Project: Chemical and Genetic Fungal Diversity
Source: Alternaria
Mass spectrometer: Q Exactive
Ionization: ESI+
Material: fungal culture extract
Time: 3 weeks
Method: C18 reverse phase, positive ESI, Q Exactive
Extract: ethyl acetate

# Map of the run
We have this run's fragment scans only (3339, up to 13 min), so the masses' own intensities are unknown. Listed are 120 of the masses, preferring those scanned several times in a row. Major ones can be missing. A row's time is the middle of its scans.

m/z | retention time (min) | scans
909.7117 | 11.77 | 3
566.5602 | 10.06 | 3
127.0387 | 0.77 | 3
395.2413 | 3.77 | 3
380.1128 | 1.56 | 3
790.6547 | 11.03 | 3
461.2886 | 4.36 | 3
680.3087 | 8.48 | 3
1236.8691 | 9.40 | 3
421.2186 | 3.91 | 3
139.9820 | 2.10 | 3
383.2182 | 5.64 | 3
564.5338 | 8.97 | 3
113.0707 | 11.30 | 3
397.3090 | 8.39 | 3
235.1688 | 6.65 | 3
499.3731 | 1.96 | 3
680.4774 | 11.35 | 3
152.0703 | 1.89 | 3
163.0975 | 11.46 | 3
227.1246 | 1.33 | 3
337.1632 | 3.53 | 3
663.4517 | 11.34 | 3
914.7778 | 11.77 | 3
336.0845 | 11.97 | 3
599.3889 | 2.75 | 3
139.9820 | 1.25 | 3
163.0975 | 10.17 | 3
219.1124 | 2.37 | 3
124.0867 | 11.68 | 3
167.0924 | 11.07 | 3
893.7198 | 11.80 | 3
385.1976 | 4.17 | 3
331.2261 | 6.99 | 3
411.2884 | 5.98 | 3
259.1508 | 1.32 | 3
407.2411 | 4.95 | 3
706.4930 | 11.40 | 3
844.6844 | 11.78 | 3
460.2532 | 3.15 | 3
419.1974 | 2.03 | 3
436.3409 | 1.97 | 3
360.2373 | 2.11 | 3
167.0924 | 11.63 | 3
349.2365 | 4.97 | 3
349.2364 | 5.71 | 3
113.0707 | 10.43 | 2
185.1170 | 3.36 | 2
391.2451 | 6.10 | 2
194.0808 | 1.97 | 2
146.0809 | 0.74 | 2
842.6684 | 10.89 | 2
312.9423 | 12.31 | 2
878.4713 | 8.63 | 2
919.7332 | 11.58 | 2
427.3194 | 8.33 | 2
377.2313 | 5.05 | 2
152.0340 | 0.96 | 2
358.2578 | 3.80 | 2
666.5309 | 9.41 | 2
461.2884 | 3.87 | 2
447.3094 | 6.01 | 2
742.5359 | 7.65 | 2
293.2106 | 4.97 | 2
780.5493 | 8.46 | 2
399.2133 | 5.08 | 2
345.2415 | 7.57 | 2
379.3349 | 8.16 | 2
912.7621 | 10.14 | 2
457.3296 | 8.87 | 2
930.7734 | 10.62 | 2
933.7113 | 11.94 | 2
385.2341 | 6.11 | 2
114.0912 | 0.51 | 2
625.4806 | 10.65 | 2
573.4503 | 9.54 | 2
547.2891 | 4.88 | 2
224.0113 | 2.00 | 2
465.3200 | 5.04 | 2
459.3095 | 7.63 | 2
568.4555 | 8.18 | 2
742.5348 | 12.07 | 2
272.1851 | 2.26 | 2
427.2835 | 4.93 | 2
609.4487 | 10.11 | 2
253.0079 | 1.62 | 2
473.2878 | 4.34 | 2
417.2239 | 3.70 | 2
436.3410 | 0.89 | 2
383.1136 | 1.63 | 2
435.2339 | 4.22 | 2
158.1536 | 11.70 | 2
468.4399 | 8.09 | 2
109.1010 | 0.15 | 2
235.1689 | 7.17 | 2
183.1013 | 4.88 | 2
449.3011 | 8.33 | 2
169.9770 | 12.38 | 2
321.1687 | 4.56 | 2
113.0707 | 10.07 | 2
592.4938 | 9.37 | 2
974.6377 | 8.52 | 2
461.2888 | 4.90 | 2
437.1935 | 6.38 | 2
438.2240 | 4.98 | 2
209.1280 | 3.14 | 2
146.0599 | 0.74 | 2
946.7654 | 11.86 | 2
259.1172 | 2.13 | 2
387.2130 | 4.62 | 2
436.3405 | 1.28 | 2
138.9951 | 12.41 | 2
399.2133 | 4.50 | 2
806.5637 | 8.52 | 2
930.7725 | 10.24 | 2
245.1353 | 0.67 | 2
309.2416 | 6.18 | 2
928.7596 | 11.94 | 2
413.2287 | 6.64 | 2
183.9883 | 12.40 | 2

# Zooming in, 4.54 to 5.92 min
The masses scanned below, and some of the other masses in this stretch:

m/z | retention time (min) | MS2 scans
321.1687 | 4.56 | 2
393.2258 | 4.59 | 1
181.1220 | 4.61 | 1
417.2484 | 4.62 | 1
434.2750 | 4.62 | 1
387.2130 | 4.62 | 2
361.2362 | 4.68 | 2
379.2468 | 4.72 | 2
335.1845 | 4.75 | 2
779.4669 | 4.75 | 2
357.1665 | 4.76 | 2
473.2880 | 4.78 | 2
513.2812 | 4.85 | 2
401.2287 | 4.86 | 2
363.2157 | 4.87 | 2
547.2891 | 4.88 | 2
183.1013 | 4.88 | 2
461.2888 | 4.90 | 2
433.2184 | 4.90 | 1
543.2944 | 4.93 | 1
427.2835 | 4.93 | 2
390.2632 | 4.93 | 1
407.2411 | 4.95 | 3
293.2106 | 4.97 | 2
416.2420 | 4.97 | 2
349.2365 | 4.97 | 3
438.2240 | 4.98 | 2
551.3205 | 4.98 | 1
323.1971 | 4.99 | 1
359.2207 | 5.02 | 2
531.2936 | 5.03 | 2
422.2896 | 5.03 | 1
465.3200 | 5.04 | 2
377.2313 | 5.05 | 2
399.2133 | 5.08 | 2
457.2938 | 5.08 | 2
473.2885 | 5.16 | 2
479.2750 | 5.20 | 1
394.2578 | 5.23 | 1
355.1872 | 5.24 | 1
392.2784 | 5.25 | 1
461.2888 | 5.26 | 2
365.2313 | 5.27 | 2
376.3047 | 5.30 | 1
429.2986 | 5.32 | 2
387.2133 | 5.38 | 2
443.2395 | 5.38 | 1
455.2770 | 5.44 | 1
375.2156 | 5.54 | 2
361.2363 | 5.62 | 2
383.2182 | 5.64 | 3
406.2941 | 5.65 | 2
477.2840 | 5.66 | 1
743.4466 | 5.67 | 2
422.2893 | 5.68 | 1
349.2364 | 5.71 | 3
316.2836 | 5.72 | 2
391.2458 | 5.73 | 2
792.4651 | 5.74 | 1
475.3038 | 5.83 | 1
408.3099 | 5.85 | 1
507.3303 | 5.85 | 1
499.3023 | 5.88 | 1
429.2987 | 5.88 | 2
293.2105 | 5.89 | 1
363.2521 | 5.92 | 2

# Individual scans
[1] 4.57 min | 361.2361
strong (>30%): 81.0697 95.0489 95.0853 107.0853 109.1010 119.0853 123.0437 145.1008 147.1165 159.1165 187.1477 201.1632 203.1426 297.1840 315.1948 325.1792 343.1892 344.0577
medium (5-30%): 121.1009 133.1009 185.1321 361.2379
Composition C22H33O4+; not identified further. (p = 1.00).
Annotated peaks:
81.0697 C6H9+
95.0489 C6H7O+
95.0853 C7H11+
107.0853 C8H11+
109.1010 C8H13+
119.0853 C9H11+
123.0437 C7H7O2+
133.1009 C10H13+
145.1008 C11H13+
147.1165 C11H15+
159.1165 C12H15+
185.1321 C14H17+
187.1477 C14H19+
201.1632 C15H21+
203.1426 C14H19O+
297.1840 C20H25O2+
315.1948 C20H27O3+
361.2379 C22H33O4+ precursor

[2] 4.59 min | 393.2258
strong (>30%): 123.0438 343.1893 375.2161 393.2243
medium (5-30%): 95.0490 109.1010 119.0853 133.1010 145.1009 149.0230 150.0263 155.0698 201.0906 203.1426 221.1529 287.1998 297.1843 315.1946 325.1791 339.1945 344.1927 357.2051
Composition C22H33O6+; not identified further. (p = 1.00). Likely class: Prenol lipids.
Annotated peaks:
95.0490 C6H7O+
109.1010 C8H13+
119.0853 C9H11+
123.0438 C7H7O2+
133.1010 C10H13+
145.1009 C11H13+
149.0230 C8H5O3+
155.0698 C8H11O3+
201.0906 C13H13O2+
203.1426 C14H19O+
221.1529 C14H21O2+
287.1998 C19H27O2+
297.1843 C20H25O2+
315.1946 C20H27O3+
325.1791 C21H25O3+
339.1945 C22H27O3+
343.1893 C21H27O4+
357.2051 C22H29O4+
375.2161 C22H31O5+
393.2243 C22H33O6+ precursor

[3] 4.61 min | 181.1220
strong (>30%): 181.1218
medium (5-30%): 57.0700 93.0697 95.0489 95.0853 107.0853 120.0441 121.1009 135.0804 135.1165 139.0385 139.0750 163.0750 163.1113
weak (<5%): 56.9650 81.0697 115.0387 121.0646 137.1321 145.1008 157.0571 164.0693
Composition C11H17O2+; not identified further. (p = 1.00).
Annotated peaks:
57.0700 C4H9+
81.0697 C6H9+
93.0697 C7H9+
95.0489 C6H7O+
95.0853 C7H11+
107.0853 C8H11+
121.0646 C8H9O+
135.0804 C9H11O+
135.1165 C10H15+
137.1321 C10H17+
139.0750 C8H11O2+
145.1008 C11H13+
163.1113 C11H15O+
181.1218 C11H17O2+ precursor

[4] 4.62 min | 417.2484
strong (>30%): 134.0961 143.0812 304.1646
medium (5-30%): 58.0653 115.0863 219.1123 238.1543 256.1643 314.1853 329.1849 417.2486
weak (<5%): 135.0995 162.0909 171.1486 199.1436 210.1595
Likely formula C22H32N4O4 ([M+H]+, ion C22H33N4O4+). (p = 1.00).
Candidates for C22H32N4O4 [M+H]+, with the chance of each:
CC(C)CC1N=C(O)C(C)N(C)C(=O)CN=C(O)C(Cc2ccccc2)N(C)C1=O (14%)
CC(C)CC1NC(=O)C(Cc2ccccc2)N(C)C(=O)CNC(=O)C(C)N(C)C1=O (in silico) (3%)
other (83%)
Annotated peaks:
58.0653 C3H8N+
115.0863 C5H11N2O+
134.0961 C9H12N+
143.0812 C6H11N2O2+
162.0909 C10H12NO+
171.1486 C9H19N2O+
199.1436 C10H19N2O2+
210.1595 C11H20N3O+
219.1123 C12H15N2O2+
238.1543 C12H20N3O2+
256.1643 C12H22N3O3+
304.1646 C16H22N3O3+
314.1853 C18H24N3O2+
329.1849 C19H25N2O3+
417.2486 C22H33N4O4+ precursor

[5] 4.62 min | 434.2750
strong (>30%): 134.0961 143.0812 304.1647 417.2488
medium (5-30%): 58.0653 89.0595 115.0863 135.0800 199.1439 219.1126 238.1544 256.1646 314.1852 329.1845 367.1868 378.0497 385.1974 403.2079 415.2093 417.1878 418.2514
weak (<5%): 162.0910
Comes out with scan 4, and the two masses fit one molecule, C22H32N4O4, as [M+H]+ there and [M+NH4]+ here. That would make the ion C22H36N5O4+.
Annotated peaks:
58.0653 C3H8N+
115.0863 C5H11N2O+
134.0961 C9H12N+
135.0800 C9H11O+
143.0812 C6H11N2O2+
162.0910 C10H12NO+
199.1439 C10H19N2O2+
219.1126 C12H15N2O2+
238.1544 C12H20N3O2+
256.1646 C12H22N3O3+
304.1647 C16H22N3O3+
314.1852 C18H24N3O2+
329.1845 C19H25N2O3+
417.2488 C22H33N4O4+

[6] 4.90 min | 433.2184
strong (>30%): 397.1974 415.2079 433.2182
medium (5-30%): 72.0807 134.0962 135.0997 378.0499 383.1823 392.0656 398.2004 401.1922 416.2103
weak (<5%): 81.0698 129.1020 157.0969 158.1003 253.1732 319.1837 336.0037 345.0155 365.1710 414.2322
Composition C22H34NaO7+; not identified further. Another ion of the same compound would help confirm this. (p = 0.94).
Annotated peaks:
81.0698 C6H9+
401.1922 C21H30NaO6+
415.2079 C22H32NaO6+
433.2182 C22H34NaO7+ precursor

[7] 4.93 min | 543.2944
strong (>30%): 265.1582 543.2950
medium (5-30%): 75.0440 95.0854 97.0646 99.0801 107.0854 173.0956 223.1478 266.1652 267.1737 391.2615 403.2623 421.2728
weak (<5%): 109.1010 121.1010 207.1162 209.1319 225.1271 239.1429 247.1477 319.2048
Ion formula probably C31H43O8+. Another ion of the same compound would help confirm this. (p = 0.62).
Annotated peaks:
75.0440 C3H7O2+
95.0854 C7H11+
97.0646 C6H9O+
99.0801 C6H11O+
107.0854 C8H11+
109.1010 C8H13+
173.0956 C12H13O+
207.1162 C16H15+
209.1319 C16H17+
223.1478 C17H19+
225.1271 C16H17O+
239.1429 C17H19O+
247.1477 C19H19+
265.1582 C19H21O+
266.1652 C19H22O+•
267.1737 C19H23O+
319.2048 C23H27O+
391.2615 C27H35O2+
403.2623 C28H35O2+
421.2728 C28H37O3+
543.2950 C31H43O8+ precursor

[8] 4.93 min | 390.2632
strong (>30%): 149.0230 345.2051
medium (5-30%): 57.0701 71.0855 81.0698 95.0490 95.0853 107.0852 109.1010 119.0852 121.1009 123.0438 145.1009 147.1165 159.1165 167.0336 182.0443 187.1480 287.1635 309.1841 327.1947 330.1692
Composition C23H36NO4+; not identified further. (p = 0.99).
Annotated peaks:
57.0701 C4H9+
71.0855 C5H11+
81.0698 C6H9+
95.0490 C6H7O+
95.0853 C7H11+
107.0852 C8H11+
109.1010 C8H13+
119.0852 C9H11+
123.0438 C7H7O2+
145.1009 C11H13+
147.1165 C11H15+
149.0230 C8H5O3+
159.1165 C12H15+
167.0336 C8H7O4+
182.0443 C8H8NO4+
187.1480 C14H19+
287.1635 C18H23O3+
309.1841 C21H25O2+
327.1947 C21H27O3+
345.2051 C21H29O4+

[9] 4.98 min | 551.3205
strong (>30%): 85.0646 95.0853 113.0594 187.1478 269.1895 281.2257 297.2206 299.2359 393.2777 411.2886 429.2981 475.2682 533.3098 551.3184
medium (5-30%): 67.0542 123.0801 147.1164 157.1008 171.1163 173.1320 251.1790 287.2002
Composition C30H47O9+; not identified further. (p = 0.93).
Annotated peaks:
67.0542 C5H7+
85.0646 C5H9O+
95.0853 C7H11+
113.0594 C6H9O2+
123.0801 C8H11O+
147.1164 C11H15+
157.1008 C12H13+
171.1163 C13H15+
173.1320 C13H17+
187.1478 C14H19+
251.1790 C19H23+
269.1895 C19H25O+
281.2257 C21H29+
287.2002 C19H27O2+
297.2206 C21H29O+
299.2359 C21H31O+
393.2777 C27H37O2+
411.2886 C27H39O3+
429.2981 C27H41O4+
475.2682 C27H39O7+
533.3098 C30H45O8+
551.3184 C30H47O9+ precursor

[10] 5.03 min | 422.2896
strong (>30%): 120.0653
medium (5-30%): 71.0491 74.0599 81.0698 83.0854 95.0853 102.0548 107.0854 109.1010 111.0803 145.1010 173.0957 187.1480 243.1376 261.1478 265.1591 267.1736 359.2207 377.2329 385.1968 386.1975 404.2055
Ion formula probably C24H40NO5+. (p = 0.63).
Annotated peaks:
71.0491 C4H7O+
74.0599 C3H8NO+
81.0698 C6H9+
83.0854 C6H11+
95.0853 C7H11+
102.0548 C4H8NO2+
107.0854 C8H11+
109.1010 C8H13+
111.0803 C7H11O+
120.0653 C4H10NO3+
145.1010 C11H13+
173.0957 C12H13O+
187.1480 C14H19+
261.1478 C16H21O3+
359.2207 C22H31O4+

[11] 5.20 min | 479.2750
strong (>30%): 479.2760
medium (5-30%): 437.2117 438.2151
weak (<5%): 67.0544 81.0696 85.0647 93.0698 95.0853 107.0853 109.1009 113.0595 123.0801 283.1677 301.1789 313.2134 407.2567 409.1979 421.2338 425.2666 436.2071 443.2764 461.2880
Ion formula probably C25H39N2O7+. A better scan would help confirm this.

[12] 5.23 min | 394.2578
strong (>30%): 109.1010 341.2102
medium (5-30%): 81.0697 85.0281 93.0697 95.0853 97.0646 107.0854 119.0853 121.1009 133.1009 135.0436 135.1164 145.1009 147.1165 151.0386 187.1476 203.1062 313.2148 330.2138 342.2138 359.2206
Likely formula C22H32O5 ([M+NH4]+, ion C22H36NO5+). (p = 0.98).
Annotated peaks:
81.0697 C6H9+
85.0281 C4H5O2+
93.0697 C7H9+
95.0853 C7H11+
97.0646 C6H9O+
107.0854 C8H11+
109.1010 C8H13+
119.0853 C9H11+
133.1009 C10H13+
135.0436 C8H7O2+
135.1164 C10H15+
145.1009 C11H13+
147.1165 C11H15+
151.0386 C8H7O3+
187.1476 C14H19+
203.1062 C13H15O2+
313.2148 C21H29O2+
341.2102 C22H29O3+
359.2206 C22H31O4+

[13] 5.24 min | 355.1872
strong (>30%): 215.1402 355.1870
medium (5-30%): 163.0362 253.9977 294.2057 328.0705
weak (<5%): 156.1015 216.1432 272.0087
Likely formula C20H28O4 ([M+Na]+, ion C20H28NaO4+). (p = 0.99).
Annotated peaks:
163.0362 C7H8NaO3+
215.1402 C13H20NaO+
355.1870 C20H28NaO4+ precursor

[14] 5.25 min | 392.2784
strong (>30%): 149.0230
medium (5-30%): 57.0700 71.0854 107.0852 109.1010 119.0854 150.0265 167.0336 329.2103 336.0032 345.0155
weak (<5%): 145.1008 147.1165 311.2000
Likely formula C23H34O4 ([M+NH4]+, ion C23H38NO4+). (p = 0.97). Likely class: Prenol lipids.
Annotated peaks:
57.0700 C4H9+
71.0854 C5H11+
107.0852 C8H11+
109.1010 C8H13+
119.0854 C9H11+
145.1008 C11H13+
147.1165 C11H15+
149.0230 C8H5O3+
167.0336 C8H7O4+
311.2000 C21H27O2+
329.2103 C21H29O3+

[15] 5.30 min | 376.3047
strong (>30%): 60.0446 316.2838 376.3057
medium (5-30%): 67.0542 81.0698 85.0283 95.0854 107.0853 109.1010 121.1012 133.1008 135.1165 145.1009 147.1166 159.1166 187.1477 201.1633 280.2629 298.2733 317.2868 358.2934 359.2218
Composition C20H42NO5+; not identified further. (p = 1.00).
Annotated peaks:
60.0446 C2H6NO+
67.0542 C5H7+
81.0698 C6H9+
85.0283 C4H5O2+
95.0854 C7H11+
107.0853 C8H11+
109.1010 C8H13+
133.1008 C10H13+
135.1165 C10H15+
145.1009 C11H13+
147.1166 C11H15+
159.1166 C12H15+
187.1477 C14H19+
201.1633 C15H21+
280.2629 C18H34NO+
298.2733 C18H36NO2+
316.2838 C18H38NO3+
358.2934 C20H40NO4+
376.3057 C20H42NO5+ precursor

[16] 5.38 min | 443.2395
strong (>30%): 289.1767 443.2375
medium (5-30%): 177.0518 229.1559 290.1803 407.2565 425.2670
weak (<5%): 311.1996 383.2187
Likely formula C24H36O6 ([M+Na]+, ion C24H36NaO6+). (p = 0.97). Likely class: Prenol lipids.
Annotated peaks:
177.0518 C8H10NaO3+
229.1559 C14H22NaO+
289.1767 C16H26NaO3+
311.1996 C21H27O2+
383.2187 C22H32NaO4+
443.2375 C24H36NaO6+ precursor

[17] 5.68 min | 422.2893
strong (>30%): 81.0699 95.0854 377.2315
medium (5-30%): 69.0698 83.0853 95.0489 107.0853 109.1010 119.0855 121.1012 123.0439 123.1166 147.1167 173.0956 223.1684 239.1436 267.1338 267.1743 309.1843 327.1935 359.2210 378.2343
Likely formula C24H36O5 ([M+NH4]+, ion C24H40NO5+). (p = 0.95).
Annotated peaks:
69.0698 C5H9+
81.0699 C6H9+
83.0853 C6H11+
95.0489 C6H7O+
95.0854 C7H11+
107.0853 C8H11+
109.1010 C8H13+
119.0855 C9H11+
123.0439 C7H7O2+
123.1166 C9H15+
147.1167 C11H15+
173.0956 C12H13O+
223.1684 C14H23O2+
309.1843 C21H25O2+
359.2210 C22H31O4+
377.2315 C22H33O5+

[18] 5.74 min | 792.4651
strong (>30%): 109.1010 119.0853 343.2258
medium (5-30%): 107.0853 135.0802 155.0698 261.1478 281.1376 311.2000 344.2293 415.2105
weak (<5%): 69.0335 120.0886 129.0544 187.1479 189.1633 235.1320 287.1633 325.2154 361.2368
Small ions: 155.0698 C8H11O3+, 135.0802 C9H11O+, 119.0853 C9H11+, 109.1010 C8H13+, 107.0853 C8H11+. Formula: undetermined. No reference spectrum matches.

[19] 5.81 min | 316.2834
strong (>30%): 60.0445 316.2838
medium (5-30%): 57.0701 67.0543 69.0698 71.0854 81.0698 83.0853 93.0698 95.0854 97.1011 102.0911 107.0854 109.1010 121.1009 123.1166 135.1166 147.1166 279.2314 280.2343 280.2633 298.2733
Composition C18H38NO3+; not identified further. (p = 0.99).
Annotated peaks:
57.0701 C4H9+
60.0445 C2H6NO+
67.0543 C5H7+
69.0698 C5H9+
71.0854 C5H11+
81.0698 C6H9+
83.0853 C6H11+
93.0698 C7H9+
95.0854 C7H11+
97.1011 C7H13+
102.0911 C5H12NO+
107.0854 C8H11+
109.1010 C8H13+
123.1166 C9H15+
135.1166 C10H15+
147.1166 C11H15+
280.2633 C18H34NO+
298.2733 C18H36NO2+
316.2838 C18H38NO3+ precursor

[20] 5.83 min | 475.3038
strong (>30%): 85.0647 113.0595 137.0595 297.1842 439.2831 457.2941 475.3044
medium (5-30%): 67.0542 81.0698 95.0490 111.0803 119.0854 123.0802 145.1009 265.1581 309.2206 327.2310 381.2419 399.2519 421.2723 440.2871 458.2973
Composition C28H43O6+; not identified further. (p = 0.99).
Annotated peaks:
67.0542 C5H7+
81.0698 C6H9+
85.0647 C5H9O+
95.0490 C6H7O+
111.0803 C7H11O+
113.0595 C6H9O2+
119.0854 C9H11+
123.0802 C8H11O+
137.0595 C8H9O2+
145.1009 C11H13+
297.1842 C20H25O2+
309.2206 C22H29O+
327.2310 C22H31O2+
381.2419 C25H33O3+
399.2519 C25H35O4+
421.2723 C28H37O3+
439.2831 C28H39O4+
457.2941 C28H41O5+
475.3044 C28H43O6+ precursor

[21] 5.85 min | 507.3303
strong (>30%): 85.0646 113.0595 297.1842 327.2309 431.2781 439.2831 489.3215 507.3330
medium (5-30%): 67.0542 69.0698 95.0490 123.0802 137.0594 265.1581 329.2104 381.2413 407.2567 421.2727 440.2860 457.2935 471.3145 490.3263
Composition C29H47O7+; not identified further. (p = 0.94).
Annotated peaks:
67.0542 C5H7+
69.0698 C5H9+
85.0646 C5H9O+
95.0490 C6H7O+
113.0595 C6H9O2+
123.0802 C8H11O+
137.0594 C8H9O2+
265.1581 C19H21O+
327.2309 C22H31O2+
329.2104 C21H29O3+
407.2567 C27H35O3+
421.2727 C28H37O3+
431.2781 C26H39O5+
439.2831 C28H39O4+
457.2935 C28H41O5+
489.3215 C29H45O6+
507.3330 C29H47O7+ precursor

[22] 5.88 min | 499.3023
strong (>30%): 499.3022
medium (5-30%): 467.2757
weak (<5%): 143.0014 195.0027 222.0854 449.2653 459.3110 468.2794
Likely formula C28H44O6 ([M+Na]+, ion C28H44NaO6+). (p = 0.95).
Annotated peaks:
459.3110 C28H43O5+
467.2757 C27H40NaO5+
499.3022 C28H44NaO6+ precursor

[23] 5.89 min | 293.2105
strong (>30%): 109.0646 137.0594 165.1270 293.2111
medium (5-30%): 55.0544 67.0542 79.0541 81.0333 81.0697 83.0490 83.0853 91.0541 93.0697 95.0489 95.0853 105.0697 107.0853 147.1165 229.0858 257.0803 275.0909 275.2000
Composition C18H29O3+; not identified further. (p = 0.99).
Annotated peaks:
55.0544 C4H7+
67.0542 C5H7+
79.0541 C6H7+
81.0333 C5H5O+
81.0697 C6H9+
83.0490 C5H7O+
83.0853 C6H11+
91.0541 C7H7+
93.0697 C7H9+
95.0489 C6H7O+
95.0853 C7H11+
105.0697 C8H9+
107.0853 C8H11+
109.0646 C7H9O+
137.0594 C8H9O2+
147.1165 C11H15+
165.1270 C11H17O+
275.2000 C18H27O2+
293.2111 C18H29O3+ precursor

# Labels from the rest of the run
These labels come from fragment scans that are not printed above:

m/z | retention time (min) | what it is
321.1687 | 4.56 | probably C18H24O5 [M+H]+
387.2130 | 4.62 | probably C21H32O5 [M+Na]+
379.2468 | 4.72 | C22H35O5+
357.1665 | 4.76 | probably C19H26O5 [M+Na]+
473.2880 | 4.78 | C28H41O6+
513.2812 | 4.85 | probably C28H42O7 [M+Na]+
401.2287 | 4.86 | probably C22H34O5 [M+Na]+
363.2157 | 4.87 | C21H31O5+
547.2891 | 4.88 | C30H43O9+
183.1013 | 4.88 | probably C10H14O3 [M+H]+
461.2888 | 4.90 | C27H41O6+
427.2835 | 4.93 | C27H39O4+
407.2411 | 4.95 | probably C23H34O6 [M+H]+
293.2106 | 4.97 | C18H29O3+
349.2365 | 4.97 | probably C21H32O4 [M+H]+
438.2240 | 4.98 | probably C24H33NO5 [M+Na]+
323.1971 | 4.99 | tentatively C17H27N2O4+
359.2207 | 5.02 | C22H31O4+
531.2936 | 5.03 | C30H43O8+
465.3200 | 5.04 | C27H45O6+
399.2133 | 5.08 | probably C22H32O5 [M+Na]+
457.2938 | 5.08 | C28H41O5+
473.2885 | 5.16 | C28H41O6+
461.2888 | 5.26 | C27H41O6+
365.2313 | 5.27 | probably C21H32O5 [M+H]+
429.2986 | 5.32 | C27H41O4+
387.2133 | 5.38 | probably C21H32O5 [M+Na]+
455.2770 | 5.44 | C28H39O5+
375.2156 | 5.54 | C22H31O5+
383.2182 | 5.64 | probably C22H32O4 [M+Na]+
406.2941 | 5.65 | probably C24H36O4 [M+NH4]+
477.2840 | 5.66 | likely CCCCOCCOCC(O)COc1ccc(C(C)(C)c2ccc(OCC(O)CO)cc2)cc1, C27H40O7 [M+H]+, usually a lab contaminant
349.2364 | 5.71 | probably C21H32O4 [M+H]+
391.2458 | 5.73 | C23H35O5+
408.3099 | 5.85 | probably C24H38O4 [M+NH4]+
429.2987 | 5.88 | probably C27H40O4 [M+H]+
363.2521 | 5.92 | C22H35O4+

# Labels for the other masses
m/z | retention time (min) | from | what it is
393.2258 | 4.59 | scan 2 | C22H33O6+
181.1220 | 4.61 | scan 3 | C11H17O2+
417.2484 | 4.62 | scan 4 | probably C22H32N4O4 [M+H]+
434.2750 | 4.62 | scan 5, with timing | probably [M+NH4]+ of the molecule that gives 417.2484 (C22H32N4O4)
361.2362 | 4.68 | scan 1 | C22H33O4+
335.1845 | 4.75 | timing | probably [M+H]+ of the molecule that gives 357.1665 (C19H26O5)
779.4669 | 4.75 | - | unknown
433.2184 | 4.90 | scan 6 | probably C22H34NaO7+
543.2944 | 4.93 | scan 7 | tentatively C31H43O8+
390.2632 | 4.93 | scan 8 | C23H36NO4+
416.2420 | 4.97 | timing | probably [M+H]+ of the molecule that gives 438.2240 (C24H33NO5)
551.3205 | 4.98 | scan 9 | C30H47O9+
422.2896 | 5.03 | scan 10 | tentatively C24H40NO5+
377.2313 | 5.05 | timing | probably [M+H]+ of the molecule that gives 399.2133 (C22H32O5)
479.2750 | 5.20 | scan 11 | tentatively C25H39N2O7+
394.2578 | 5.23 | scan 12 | probably C22H32O5 [M+NH4]+
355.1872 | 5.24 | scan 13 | probably C20H28O4 [M+Na]+
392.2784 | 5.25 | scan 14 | probably C23H34O4 [M+NH4]+
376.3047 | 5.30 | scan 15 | C20H42NO5+
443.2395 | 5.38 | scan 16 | probably C24H36O6 [M+Na]+
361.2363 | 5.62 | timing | probably [M+H]+ of the molecule that gives 383.2182 (C22H32O4)
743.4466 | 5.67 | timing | probably [2M+Na]+ of the molecule that gives 383.2182 (C22H32O4)
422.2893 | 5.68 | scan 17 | probably C24H36O5 [M+NH4]+
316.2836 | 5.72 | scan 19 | C18H38NO3+
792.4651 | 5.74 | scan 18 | unknown
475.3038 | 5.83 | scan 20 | C28H43O6+
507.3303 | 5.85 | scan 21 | C29H47O7+
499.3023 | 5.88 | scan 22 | probably C28H44O6 [M+Na]+
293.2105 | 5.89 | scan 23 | C18H29O3+

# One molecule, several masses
- At 4.62 min, 2 masses probably come from one molecule, C22H32N4O4: 417.2484 [M+H]+ and 434.2750 [M+NH4]+.
- At 4.76 min, 2 masses probably come from one molecule, C19H26O5: 357.1665 [M+Na]+ and 335.1845 [M+H]+.
- At 4.98 min, 2 masses probably come from one molecule, C24H33NO5: 438.2240 [M+Na]+ and 416.2420 [M+H]+.
- At 5.08 min, 2 masses probably come from one molecule, C22H32O5: 399.2133 [M+Na]+ and 377.2313 [M+H]+.
- At 5.64 min, 3 masses probably come from one molecule, C22H32O4: 383.2182 [M+Na]+, 361.2363 [M+H]+ and 743.4466 [2M+Na]+.